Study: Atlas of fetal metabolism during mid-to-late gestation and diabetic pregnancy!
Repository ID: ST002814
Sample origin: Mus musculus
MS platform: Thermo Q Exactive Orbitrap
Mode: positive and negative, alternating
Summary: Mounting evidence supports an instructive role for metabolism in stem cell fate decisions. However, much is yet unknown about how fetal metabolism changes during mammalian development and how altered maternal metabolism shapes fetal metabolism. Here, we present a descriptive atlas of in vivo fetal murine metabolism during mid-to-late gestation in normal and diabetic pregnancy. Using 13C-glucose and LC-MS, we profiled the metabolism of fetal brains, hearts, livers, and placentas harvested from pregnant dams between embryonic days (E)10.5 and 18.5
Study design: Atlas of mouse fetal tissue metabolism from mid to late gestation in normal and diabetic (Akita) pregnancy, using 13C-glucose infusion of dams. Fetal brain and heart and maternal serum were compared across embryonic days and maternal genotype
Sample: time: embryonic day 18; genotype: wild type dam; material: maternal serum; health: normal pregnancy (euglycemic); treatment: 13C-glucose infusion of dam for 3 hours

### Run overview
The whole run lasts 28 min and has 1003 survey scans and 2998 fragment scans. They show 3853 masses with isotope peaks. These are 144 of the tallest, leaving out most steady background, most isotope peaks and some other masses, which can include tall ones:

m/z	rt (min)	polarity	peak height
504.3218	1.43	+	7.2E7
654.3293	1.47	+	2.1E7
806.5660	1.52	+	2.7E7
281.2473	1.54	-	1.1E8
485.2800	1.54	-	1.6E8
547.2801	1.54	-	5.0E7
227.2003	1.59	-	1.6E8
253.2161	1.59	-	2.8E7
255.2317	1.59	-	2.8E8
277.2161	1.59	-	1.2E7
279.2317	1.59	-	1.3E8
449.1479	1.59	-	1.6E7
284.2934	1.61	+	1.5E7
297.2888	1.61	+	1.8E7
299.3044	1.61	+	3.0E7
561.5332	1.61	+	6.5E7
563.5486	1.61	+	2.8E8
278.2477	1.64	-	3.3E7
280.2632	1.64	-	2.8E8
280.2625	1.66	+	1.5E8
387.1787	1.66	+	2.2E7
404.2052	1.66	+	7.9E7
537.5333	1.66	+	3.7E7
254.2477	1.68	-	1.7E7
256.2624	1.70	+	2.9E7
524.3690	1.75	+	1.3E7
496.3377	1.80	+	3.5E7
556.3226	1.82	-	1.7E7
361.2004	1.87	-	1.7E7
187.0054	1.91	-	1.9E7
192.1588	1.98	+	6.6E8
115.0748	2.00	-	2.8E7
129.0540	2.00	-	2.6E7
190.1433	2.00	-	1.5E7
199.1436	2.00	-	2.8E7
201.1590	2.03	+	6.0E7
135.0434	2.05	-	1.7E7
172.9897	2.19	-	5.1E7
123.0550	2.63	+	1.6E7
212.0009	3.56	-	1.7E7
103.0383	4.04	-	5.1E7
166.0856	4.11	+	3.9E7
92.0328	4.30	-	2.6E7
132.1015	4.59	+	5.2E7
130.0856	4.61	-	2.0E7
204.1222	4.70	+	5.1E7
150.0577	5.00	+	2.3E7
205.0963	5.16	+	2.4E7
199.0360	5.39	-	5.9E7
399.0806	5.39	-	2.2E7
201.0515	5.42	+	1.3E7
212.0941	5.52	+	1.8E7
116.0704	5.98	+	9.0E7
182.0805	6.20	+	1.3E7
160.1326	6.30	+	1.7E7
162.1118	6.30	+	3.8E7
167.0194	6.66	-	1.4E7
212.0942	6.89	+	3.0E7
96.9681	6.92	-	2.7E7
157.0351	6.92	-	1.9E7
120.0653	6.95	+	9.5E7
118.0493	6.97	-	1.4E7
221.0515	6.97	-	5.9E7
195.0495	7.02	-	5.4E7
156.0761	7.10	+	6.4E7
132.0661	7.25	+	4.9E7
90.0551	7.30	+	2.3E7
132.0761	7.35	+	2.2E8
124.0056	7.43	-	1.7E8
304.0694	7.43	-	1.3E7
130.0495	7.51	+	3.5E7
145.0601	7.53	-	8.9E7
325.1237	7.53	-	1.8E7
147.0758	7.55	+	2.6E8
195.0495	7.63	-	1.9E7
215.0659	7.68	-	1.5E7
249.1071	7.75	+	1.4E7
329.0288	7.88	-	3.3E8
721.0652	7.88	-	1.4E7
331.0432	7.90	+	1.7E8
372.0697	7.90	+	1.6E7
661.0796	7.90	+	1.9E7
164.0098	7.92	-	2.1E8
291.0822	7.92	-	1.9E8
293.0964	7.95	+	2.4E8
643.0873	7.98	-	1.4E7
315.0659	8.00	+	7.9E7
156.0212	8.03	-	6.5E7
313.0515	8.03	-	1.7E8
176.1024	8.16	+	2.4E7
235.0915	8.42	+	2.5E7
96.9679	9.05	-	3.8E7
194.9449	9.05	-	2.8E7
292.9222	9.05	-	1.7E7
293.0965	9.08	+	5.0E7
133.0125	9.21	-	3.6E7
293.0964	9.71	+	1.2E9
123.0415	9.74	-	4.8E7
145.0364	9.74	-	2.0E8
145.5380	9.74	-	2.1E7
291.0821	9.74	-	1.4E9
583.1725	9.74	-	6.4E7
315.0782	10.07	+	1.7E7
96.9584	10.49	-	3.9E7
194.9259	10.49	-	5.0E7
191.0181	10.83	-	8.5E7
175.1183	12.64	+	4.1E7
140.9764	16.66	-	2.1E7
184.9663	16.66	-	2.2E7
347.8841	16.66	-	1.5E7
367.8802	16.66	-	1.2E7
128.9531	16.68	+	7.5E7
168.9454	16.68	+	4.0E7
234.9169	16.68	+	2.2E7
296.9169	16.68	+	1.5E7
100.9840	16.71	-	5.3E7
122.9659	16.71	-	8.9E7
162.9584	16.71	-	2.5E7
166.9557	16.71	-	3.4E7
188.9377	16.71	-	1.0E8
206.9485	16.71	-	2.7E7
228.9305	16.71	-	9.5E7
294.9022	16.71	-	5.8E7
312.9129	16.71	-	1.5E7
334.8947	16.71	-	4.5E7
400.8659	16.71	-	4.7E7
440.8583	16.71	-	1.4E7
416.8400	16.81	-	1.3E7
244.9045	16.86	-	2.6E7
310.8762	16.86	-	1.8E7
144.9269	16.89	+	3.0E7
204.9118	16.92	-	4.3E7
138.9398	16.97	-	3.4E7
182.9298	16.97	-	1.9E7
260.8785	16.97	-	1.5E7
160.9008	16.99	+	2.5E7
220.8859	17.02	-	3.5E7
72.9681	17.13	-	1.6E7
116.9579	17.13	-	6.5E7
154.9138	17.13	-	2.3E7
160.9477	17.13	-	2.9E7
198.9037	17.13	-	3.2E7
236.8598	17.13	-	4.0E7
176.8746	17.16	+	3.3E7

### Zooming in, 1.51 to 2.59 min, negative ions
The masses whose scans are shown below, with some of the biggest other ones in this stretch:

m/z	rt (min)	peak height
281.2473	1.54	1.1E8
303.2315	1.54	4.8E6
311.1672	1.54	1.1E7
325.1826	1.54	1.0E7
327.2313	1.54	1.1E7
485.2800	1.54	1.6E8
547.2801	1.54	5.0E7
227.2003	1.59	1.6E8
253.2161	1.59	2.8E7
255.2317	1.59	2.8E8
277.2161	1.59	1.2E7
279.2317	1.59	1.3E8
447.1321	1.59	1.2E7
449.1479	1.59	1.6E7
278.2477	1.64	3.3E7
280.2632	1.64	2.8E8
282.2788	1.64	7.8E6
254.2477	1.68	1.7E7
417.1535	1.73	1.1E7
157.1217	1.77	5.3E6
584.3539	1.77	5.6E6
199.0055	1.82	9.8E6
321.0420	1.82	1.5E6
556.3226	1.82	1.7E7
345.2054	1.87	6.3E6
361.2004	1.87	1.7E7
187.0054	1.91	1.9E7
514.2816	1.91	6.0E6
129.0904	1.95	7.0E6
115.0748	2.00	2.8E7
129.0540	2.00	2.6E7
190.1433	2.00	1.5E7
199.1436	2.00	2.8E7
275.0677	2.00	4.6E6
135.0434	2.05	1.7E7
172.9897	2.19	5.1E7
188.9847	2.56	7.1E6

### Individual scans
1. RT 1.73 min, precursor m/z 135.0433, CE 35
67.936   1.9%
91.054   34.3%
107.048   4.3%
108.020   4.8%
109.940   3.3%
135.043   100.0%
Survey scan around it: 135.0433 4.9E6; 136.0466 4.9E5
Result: Precursor loses CO to 107.048, CO2 to 91.054. Fragments with one fitting formula: 108.020 C4H2N3O-.

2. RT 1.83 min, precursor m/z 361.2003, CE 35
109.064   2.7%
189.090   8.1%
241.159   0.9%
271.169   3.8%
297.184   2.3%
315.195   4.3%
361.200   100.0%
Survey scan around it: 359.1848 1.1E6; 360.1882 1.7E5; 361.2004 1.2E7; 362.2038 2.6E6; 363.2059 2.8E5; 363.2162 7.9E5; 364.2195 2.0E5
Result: Ion formula C21H29O5-; adduct and structure open. Likely class: Steroids and steroid derivatives.
Assigned peaks:
  361.200 = C21H29O5- (precursor)
  315.195 = C20H27O3-
  297.184 = C20H25O2-
  271.169 = C18H23O2-
  241.159 = C17H21O-

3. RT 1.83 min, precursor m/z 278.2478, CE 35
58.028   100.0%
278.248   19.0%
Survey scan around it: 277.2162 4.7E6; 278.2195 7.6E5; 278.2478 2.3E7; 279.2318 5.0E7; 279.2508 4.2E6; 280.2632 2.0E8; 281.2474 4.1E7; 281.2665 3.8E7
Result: Ion formula probably C18H32NO-. Some main peaks are unassigned, so the spectrum may be mixed.

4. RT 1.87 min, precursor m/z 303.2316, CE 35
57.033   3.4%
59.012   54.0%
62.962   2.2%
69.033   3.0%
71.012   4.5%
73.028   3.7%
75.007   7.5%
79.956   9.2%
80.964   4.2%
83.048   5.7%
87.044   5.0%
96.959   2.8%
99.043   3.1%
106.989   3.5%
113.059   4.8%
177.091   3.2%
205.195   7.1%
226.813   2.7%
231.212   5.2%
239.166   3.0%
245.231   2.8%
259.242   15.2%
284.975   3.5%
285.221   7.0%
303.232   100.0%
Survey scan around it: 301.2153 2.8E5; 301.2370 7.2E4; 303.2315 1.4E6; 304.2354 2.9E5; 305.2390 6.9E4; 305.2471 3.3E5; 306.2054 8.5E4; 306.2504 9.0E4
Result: Ion formula C20H31O2-; adduct and structure open.

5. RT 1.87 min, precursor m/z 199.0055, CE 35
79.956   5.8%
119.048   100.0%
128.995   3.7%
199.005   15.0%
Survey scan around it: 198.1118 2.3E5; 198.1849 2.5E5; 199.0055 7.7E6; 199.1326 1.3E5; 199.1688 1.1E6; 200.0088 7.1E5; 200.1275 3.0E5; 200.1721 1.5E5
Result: Ion formula C8H7O4S-; adduct and structure open. This scan alone may not settle the call. Some main peaks are unassigned, so the spectrum may be mixed.

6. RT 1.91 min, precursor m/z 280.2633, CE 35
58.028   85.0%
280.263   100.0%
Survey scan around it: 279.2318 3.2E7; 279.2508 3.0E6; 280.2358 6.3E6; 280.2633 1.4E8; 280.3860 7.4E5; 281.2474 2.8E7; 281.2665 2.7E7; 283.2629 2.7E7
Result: Ion formula C18H34NO-; adduct and structure open.

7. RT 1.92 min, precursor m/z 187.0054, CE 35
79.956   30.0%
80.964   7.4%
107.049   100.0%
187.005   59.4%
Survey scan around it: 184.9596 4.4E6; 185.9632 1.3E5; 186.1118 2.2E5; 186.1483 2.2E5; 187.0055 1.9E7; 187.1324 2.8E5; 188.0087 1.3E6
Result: Ion formula probably C7H7O4S-. This spectrum alone may not be enough to confirm it. Some main peaks are unassigned, so the spectrum may be mixed.

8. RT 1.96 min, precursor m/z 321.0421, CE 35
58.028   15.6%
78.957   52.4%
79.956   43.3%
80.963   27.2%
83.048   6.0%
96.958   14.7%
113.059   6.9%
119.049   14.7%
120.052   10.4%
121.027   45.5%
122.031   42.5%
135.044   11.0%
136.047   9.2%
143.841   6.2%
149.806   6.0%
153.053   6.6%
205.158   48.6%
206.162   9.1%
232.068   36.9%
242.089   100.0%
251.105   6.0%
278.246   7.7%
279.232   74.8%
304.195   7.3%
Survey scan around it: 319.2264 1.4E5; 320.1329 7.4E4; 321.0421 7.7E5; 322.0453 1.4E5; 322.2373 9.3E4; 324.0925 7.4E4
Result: Ion C15H13O6S-, likely [M-H]- of C15H14O6S; structure open. Some main peaks are unassigned, so the spectrum may be mixed.

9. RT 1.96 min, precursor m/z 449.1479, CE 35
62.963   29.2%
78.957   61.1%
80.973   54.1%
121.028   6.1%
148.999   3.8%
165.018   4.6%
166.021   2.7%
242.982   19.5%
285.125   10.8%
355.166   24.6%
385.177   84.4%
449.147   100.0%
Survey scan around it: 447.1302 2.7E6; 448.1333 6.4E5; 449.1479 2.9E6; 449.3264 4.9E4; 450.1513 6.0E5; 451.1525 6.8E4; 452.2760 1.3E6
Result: Ion C19H31O8P2-, likely [M-H]- of C19H32O8P2; structure open.

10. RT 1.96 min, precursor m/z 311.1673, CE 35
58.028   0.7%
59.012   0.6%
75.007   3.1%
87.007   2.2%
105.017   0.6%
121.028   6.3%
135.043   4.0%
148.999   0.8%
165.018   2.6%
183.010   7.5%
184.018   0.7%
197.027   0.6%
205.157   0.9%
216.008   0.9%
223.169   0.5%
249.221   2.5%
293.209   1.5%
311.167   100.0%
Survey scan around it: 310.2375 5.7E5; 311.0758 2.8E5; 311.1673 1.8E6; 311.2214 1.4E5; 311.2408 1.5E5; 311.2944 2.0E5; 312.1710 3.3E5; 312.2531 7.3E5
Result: Ion formula probably C17H27O3S-. This scan alone may not settle the call.

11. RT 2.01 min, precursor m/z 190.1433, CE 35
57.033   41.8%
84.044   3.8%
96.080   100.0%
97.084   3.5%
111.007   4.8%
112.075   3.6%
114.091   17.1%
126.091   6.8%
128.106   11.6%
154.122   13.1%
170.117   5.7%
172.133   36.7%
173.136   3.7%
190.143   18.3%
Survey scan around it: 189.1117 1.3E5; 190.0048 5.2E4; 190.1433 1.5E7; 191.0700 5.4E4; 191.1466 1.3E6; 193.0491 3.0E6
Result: Ion formula C9H20NO3-; adduct and structure open.

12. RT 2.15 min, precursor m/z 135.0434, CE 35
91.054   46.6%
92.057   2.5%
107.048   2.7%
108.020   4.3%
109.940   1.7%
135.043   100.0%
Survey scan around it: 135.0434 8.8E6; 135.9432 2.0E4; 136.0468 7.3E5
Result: Precursor loses CO2 to 91.054. Fragments with one fitting formula: 108.020 C4H2N3O-.

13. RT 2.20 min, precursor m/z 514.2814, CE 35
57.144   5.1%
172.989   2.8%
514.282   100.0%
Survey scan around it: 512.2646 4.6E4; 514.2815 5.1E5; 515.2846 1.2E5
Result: Ion formula probably C26H44NO7S-. This scan alone may not settle the call.

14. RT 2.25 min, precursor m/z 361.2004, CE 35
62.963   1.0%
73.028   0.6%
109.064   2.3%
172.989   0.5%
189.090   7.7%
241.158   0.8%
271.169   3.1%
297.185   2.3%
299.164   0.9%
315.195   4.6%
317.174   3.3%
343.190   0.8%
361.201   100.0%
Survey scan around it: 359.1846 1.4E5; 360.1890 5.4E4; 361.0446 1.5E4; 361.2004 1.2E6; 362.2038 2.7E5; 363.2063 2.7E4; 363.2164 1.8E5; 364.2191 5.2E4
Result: Ion formula C21H29O5-; adduct and structure open.
Assigned peaks:
  361.201 = C21H29O5- (precursor)
  343.190 = C21H27O4-
  317.174 = C19H25O4-
  315.195 = C20H27O3-
  299.164 = C19H23O3-
  297.185 = C20H25O2-
  271.169 = C18H23O2-

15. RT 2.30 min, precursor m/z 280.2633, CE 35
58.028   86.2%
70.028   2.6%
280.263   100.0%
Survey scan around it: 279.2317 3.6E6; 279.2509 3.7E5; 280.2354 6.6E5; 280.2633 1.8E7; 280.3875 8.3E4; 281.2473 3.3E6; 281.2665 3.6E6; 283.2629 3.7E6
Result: Ion C18H34NO-, likely [M-H]- of C18H35NO; structure open.

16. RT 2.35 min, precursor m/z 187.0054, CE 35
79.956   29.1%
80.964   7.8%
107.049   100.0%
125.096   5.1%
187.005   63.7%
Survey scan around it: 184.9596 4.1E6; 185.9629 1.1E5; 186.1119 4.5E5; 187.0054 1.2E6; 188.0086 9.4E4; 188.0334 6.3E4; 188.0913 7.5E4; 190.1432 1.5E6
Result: Ion formula probably C7H7O4S-. This spectrum alone may not be enough to confirm it. Some main peaks are unassigned, so the spectrum may be mixed.

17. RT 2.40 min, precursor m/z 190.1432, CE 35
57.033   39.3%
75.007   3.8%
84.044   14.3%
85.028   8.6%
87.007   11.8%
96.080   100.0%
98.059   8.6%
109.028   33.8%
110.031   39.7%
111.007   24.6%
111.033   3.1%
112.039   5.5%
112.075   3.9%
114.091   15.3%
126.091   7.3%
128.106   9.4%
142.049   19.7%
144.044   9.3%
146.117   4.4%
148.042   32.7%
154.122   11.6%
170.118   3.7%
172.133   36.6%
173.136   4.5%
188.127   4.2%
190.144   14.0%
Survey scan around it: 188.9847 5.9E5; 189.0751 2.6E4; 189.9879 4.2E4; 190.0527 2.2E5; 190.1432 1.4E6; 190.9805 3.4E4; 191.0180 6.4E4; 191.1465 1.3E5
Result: Ion formula C9H20NO3-; adduct and structure open. This scan alone may not settle the call. Some main peaks are unassigned, so the spectrum may be mixed.

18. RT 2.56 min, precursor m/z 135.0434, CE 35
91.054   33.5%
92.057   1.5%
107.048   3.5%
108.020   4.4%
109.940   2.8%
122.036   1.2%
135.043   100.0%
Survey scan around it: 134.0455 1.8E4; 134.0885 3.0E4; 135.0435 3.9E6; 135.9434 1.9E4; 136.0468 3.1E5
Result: Precursor loses CO to 107.048, CO2 to 91.054. Fragments with one fitting formula: 108.020 C4H2N3O-.

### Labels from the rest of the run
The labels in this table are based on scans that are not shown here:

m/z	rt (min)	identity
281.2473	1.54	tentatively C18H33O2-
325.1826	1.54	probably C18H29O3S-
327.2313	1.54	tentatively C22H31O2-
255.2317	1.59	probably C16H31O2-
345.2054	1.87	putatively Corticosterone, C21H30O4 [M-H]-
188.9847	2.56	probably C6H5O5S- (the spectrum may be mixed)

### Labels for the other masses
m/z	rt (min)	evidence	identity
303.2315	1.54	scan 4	probably C20H31O2-
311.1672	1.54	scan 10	tentatively C17H27O3S-
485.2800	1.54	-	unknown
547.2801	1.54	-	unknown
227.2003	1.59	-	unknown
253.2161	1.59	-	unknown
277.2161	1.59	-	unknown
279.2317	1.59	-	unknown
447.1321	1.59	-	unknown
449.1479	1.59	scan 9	probably C19H32O8P2 [M-H]-
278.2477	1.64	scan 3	tentatively C18H32NO- (the spectrum may be mixed)
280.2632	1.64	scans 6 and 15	probably C18H35NO [M-H]-
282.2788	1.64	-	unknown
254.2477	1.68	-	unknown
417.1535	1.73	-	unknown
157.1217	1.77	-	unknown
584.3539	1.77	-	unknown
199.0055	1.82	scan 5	probably C8H7O4S- (the spectrum may be mixed)
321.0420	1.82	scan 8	probably C15H14O6S [M-H]- (the spectrum may be mixed)
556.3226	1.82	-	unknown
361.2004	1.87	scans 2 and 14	C21H29O5-
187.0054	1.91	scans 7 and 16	tentatively C7H7O4S- (the spectrum may be mixed)
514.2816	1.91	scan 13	tentatively C26H44NO7S-
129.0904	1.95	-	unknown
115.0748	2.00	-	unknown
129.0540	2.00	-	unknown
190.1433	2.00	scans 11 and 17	probably C9H20NO3-
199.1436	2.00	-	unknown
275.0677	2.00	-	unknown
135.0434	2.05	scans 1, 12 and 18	unknown
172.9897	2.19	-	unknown